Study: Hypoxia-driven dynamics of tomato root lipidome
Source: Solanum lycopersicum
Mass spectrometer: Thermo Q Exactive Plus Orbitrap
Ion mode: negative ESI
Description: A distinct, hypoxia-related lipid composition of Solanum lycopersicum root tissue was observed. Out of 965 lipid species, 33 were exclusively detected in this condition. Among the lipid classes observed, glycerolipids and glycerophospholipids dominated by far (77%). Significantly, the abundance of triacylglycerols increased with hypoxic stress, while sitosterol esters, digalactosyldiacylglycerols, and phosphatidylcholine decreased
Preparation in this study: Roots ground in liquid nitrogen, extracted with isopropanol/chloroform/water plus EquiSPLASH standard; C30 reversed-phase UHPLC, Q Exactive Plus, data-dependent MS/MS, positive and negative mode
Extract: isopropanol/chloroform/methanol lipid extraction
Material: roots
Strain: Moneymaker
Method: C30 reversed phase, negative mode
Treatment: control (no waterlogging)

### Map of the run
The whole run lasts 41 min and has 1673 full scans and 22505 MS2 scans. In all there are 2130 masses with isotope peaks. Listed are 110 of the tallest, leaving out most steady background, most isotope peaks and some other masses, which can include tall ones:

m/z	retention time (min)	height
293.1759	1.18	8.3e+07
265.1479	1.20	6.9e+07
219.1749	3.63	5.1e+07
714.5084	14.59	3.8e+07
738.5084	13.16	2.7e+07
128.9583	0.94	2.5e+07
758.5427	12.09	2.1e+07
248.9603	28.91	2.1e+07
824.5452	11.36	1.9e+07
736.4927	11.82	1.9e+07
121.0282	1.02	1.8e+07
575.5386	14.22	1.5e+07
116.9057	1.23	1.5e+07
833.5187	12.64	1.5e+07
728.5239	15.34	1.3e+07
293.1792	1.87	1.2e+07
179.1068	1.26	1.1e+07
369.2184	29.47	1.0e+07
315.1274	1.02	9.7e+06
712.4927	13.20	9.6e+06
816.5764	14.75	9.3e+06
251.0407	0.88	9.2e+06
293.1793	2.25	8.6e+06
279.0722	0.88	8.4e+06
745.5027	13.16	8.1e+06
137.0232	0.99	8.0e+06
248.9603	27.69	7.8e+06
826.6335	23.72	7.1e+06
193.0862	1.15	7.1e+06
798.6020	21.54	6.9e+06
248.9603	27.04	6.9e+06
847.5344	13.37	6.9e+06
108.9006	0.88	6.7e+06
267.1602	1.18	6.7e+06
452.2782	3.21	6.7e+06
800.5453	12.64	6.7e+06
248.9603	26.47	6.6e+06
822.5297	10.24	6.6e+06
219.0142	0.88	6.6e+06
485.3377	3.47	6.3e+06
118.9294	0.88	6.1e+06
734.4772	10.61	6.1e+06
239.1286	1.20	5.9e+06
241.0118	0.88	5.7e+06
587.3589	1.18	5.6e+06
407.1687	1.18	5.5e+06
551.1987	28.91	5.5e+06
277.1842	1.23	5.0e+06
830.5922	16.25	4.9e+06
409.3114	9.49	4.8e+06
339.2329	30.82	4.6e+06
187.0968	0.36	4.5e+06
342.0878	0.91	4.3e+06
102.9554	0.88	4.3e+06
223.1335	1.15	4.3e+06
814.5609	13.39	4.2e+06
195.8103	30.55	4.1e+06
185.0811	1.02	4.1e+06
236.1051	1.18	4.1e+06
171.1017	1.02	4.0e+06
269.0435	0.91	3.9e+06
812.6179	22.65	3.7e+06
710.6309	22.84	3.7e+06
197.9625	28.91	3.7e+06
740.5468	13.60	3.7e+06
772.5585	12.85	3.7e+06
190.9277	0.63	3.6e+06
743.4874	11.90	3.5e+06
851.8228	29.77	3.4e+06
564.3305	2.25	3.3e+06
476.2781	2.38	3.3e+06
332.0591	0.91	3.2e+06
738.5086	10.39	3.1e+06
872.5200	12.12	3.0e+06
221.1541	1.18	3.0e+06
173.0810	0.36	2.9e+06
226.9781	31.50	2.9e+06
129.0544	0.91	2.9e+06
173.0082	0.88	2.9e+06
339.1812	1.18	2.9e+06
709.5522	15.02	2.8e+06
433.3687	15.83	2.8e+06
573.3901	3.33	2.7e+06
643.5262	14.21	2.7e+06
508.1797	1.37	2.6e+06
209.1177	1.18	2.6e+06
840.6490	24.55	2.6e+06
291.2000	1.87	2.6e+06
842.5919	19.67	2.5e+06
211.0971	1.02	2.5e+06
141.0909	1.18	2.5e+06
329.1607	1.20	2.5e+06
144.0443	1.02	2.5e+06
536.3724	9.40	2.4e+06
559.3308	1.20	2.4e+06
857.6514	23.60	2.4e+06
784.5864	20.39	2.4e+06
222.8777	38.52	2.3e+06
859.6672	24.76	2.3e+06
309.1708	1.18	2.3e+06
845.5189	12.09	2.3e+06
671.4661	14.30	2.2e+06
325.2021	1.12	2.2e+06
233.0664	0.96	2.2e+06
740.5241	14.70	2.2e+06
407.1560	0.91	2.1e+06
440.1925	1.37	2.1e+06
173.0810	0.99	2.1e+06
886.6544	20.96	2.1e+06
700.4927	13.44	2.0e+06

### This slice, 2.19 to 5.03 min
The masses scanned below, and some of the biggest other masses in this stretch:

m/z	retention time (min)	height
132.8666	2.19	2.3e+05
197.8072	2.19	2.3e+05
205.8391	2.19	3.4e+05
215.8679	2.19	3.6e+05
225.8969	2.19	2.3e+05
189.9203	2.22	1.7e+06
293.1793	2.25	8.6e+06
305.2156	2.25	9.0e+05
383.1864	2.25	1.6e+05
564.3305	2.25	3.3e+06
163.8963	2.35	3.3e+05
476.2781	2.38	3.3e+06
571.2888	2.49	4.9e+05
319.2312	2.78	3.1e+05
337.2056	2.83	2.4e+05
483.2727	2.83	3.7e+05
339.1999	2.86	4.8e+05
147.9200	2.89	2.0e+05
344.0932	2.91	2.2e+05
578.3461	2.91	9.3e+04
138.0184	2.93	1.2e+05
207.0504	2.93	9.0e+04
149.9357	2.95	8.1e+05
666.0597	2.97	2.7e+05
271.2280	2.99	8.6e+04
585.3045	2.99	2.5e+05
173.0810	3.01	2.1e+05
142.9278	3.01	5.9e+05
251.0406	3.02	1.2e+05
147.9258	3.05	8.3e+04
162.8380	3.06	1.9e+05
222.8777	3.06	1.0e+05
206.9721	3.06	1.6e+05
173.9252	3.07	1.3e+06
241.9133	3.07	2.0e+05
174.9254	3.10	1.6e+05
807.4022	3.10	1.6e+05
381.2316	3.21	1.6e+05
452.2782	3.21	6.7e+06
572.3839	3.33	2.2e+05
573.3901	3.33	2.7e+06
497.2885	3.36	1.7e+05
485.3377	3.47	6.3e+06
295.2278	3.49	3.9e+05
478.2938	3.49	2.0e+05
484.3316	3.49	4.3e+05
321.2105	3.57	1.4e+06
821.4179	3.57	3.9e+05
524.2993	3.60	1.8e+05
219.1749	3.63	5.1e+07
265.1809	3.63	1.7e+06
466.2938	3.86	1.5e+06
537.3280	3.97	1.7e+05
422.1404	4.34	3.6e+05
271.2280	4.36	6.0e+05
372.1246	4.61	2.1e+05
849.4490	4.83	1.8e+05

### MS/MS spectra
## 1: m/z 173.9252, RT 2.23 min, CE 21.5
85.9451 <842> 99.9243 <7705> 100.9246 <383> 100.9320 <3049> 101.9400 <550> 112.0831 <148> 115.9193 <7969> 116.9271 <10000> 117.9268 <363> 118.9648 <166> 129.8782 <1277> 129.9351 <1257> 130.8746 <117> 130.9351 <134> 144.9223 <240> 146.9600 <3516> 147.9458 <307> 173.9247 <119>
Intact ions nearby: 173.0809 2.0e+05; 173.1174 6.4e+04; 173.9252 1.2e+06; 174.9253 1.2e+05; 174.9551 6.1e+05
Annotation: Likely inorganic or metal-containing ion. Estimated probability 0.80.

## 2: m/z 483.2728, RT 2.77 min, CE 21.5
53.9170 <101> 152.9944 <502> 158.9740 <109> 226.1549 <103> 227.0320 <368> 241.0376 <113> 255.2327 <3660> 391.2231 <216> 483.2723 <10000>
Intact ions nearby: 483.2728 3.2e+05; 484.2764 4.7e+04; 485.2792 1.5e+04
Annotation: LPG 16:0, C22H45O9P, [M-H]-; lysophosphatidylglycerol by its class-specific fragments.
Peak assignments: 227.0320: C6H12O7P-; 255.2327: C16H31O2-; 483.2723: C22H44O9P- (precursor)

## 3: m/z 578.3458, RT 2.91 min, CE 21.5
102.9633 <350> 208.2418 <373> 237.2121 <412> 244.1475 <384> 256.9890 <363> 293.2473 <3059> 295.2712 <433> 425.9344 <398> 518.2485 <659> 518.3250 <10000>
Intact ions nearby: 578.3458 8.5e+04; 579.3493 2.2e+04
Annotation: Fragments are those of a lysophosphatidylcholine. Mass fits LPC 19:2, C27H52NO7P, as [M+HCOO]-.
Peak assignments: 518.3250: C26H49NO7P-

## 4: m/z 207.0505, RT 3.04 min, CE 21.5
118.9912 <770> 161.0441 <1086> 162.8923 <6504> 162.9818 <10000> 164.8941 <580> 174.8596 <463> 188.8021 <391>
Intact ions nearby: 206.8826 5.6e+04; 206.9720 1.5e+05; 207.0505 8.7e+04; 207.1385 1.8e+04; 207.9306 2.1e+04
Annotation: Likely inorganic or metal-containing ion. Estimated probability 0.80. The spectrum may be mixed.

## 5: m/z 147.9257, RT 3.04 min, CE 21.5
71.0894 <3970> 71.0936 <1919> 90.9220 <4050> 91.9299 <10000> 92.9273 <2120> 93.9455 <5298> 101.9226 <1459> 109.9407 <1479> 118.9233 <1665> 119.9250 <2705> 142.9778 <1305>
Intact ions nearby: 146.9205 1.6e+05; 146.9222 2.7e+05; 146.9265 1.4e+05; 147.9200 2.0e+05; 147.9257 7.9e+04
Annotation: Likely inorganic or metal-containing ion. Estimated probability 0.80. The spectrum may be mixed.

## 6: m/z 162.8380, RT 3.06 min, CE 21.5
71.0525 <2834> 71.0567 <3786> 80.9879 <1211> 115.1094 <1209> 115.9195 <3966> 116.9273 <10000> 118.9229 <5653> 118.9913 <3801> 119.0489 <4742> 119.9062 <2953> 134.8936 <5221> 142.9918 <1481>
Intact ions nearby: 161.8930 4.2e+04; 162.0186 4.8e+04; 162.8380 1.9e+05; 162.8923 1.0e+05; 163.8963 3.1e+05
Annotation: Likely inorganic or metal-containing ion. Estimated probability 0.80.

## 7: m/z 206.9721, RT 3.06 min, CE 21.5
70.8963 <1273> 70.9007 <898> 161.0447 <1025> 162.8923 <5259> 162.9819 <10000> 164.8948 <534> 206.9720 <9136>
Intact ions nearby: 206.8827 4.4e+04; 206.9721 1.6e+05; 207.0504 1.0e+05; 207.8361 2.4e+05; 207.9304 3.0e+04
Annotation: Likely inorganic or metal-containing ion. Estimated probability 0.80. The spectrum may be mixed.

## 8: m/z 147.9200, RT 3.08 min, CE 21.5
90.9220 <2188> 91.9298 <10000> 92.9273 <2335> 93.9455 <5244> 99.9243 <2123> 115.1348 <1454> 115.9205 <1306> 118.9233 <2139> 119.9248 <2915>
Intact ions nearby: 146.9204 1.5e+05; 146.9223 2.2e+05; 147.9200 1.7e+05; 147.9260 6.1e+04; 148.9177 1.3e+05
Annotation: Likely inorganic or metal-containing ion. Estimated probability 0.80.

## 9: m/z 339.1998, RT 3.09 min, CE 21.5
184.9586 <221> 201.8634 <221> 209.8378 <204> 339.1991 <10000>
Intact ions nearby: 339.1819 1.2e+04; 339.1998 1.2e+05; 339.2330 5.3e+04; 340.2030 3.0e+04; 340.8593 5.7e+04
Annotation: Ion formula probably C19H31O3S-. This scan alone may not settle the call.

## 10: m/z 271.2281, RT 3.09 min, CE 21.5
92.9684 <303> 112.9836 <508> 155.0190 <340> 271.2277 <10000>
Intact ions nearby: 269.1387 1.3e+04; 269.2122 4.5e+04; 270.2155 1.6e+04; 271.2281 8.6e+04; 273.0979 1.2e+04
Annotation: Ion formula probably C16H31O3-.

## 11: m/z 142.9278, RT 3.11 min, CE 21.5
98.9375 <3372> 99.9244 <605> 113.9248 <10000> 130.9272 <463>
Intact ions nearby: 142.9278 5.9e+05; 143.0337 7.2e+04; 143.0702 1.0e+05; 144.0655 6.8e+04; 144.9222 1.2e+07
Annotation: Likely inorganic or metal-containing ion. Estimated probability 0.80.

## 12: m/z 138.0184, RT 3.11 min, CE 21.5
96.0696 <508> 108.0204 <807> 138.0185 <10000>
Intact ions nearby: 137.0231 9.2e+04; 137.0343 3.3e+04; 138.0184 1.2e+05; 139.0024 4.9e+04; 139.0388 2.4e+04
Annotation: Likely inorganic or metal-containing ion. This scan alone may not settle the call. Estimated probability 0.78.

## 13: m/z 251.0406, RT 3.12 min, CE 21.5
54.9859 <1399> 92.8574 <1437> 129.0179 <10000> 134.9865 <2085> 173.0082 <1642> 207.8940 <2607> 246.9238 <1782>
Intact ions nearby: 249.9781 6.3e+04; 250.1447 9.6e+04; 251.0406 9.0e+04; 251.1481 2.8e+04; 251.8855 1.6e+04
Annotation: Ion formula probably C8H11O9-. This scan alone may not settle the call.

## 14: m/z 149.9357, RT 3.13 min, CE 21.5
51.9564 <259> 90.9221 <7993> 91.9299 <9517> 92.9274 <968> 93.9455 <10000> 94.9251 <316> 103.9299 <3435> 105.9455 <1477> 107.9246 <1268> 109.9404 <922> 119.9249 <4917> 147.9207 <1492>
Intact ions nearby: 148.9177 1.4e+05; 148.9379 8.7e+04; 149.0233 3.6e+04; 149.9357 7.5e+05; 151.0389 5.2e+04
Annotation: Likely inorganic or metal-containing ion. Estimated probability 0.80.

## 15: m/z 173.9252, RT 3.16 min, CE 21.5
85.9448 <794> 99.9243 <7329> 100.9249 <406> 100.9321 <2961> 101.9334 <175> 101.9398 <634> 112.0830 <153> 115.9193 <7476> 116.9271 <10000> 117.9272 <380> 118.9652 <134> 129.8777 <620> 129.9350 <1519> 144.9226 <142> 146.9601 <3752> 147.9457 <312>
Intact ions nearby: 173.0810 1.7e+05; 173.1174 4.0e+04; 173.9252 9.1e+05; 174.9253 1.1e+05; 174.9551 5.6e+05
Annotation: Likely inorganic or metal-containing ion. Estimated probability 0.80.

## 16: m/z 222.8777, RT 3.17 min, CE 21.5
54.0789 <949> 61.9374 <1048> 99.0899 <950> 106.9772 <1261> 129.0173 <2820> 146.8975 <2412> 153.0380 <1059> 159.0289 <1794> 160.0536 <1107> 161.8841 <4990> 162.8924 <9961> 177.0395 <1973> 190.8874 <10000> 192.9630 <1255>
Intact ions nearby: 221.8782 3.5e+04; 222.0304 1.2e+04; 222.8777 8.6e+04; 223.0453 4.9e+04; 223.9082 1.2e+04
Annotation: Likely inorganic or metal-containing ion. Estimated probability 0.80.

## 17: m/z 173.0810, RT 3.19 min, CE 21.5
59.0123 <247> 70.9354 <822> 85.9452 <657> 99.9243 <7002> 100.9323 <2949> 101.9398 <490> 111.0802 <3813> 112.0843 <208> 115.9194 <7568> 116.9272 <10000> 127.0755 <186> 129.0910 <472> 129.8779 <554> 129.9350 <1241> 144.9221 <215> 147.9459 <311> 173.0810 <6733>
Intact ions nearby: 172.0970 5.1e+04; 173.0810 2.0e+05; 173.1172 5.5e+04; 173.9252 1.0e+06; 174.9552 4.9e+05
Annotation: Likely inorganic or metal-containing ion. Estimated probability 0.80.

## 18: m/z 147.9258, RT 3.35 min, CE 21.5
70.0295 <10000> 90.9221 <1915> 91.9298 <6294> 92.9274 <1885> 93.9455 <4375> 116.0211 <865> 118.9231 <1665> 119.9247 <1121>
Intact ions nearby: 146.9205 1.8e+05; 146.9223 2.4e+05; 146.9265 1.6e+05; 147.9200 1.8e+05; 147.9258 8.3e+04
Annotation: Likely inorganic or metal-containing ion. Estimated probability 0.80. The spectrum may be mixed.

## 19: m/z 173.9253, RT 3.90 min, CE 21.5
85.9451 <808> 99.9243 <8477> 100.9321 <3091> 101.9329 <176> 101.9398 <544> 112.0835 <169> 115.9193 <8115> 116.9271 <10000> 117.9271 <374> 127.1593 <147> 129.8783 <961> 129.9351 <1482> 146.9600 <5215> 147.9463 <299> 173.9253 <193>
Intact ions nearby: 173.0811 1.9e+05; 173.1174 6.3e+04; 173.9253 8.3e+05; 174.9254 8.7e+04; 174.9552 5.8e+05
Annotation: Likely inorganic or metal-containing ion. Estimated probability 0.80.

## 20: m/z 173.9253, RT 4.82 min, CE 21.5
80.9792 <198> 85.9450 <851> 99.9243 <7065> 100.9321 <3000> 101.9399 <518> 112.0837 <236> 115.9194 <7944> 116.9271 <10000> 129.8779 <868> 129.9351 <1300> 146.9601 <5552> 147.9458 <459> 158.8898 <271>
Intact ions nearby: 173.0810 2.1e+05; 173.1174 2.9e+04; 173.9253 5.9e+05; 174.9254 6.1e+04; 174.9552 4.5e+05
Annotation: Likely inorganic or metal-containing ion. Estimated probability 0.80.

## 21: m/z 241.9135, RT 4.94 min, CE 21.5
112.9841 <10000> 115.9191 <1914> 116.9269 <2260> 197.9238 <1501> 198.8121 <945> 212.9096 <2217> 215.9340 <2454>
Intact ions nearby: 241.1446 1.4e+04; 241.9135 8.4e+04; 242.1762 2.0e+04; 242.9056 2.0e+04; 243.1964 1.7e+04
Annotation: Likely inorganic or metal-containing ion. Estimated probability 0.80.

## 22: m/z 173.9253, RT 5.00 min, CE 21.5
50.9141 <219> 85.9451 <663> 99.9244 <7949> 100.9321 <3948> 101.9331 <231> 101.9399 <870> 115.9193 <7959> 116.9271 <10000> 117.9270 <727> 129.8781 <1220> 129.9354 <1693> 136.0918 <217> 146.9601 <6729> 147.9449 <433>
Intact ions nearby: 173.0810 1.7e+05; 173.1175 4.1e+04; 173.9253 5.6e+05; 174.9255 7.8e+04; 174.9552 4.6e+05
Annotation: Likely inorganic or metal-containing ion. Estimated probability 0.80.

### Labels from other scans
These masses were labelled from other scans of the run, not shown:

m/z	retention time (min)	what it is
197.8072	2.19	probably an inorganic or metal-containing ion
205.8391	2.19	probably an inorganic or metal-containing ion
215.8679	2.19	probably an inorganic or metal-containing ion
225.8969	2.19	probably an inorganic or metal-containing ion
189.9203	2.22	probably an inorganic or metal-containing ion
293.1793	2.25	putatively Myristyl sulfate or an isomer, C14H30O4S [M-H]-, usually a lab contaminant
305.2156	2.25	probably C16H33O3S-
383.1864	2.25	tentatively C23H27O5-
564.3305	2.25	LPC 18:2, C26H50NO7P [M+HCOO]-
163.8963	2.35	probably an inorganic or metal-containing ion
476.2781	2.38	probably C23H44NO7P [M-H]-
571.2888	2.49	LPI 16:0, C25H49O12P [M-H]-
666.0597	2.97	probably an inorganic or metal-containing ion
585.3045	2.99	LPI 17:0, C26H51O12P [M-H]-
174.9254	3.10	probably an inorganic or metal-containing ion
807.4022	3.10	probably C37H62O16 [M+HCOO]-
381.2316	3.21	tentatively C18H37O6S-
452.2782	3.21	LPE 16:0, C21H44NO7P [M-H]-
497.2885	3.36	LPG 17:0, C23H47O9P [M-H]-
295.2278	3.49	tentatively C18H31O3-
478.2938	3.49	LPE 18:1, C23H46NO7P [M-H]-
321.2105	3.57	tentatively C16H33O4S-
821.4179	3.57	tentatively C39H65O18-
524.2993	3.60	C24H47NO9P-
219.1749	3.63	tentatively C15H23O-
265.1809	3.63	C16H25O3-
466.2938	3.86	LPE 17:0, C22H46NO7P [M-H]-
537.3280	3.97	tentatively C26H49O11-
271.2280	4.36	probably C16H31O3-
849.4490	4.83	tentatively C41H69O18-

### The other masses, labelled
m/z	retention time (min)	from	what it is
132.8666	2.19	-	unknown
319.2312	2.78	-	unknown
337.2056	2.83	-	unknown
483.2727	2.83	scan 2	LPG 16:0, C22H45O9P [M-H]-
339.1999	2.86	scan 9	tentatively C19H31O3S-
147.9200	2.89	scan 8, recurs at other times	probably an inorganic or metal-containing ion (perhaps background, or a peak's tail)
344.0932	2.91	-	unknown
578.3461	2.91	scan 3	LPC 19:2, C27H52NO7P [M+HCOO]-
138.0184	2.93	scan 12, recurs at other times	probably an inorganic or metal-containing ion (perhaps background, or a peak's tail)
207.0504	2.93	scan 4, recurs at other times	probably an inorganic or metal-containing ion (perhaps background, or a peak's tail)
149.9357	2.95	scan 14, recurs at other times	probably an inorganic or metal-containing ion (perhaps background, or a peak's tail)
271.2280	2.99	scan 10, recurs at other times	tentatively C16H31O3- (perhaps background, or a peak's tail)
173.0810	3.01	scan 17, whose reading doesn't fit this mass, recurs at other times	unknown (perhaps background, or a peak's tail)
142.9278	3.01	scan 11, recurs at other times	probably an inorganic or metal-containing ion (perhaps background, or a peak's tail)
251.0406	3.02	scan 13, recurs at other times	tentatively C8H11O9- (perhaps background, or a peak's tail)
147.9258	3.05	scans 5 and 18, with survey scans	probably an isotope peak of 145.9301
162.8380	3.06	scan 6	probably an inorganic or metal-containing ion
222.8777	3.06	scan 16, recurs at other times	probably an inorganic or metal-containing ion (perhaps background, or a peak's tail)
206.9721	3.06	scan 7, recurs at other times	probably an inorganic or metal-containing ion (perhaps background, or a peak's tail)
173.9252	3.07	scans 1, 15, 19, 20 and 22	probably an inorganic or metal-containing ion
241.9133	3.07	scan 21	probably an inorganic or metal-containing ion
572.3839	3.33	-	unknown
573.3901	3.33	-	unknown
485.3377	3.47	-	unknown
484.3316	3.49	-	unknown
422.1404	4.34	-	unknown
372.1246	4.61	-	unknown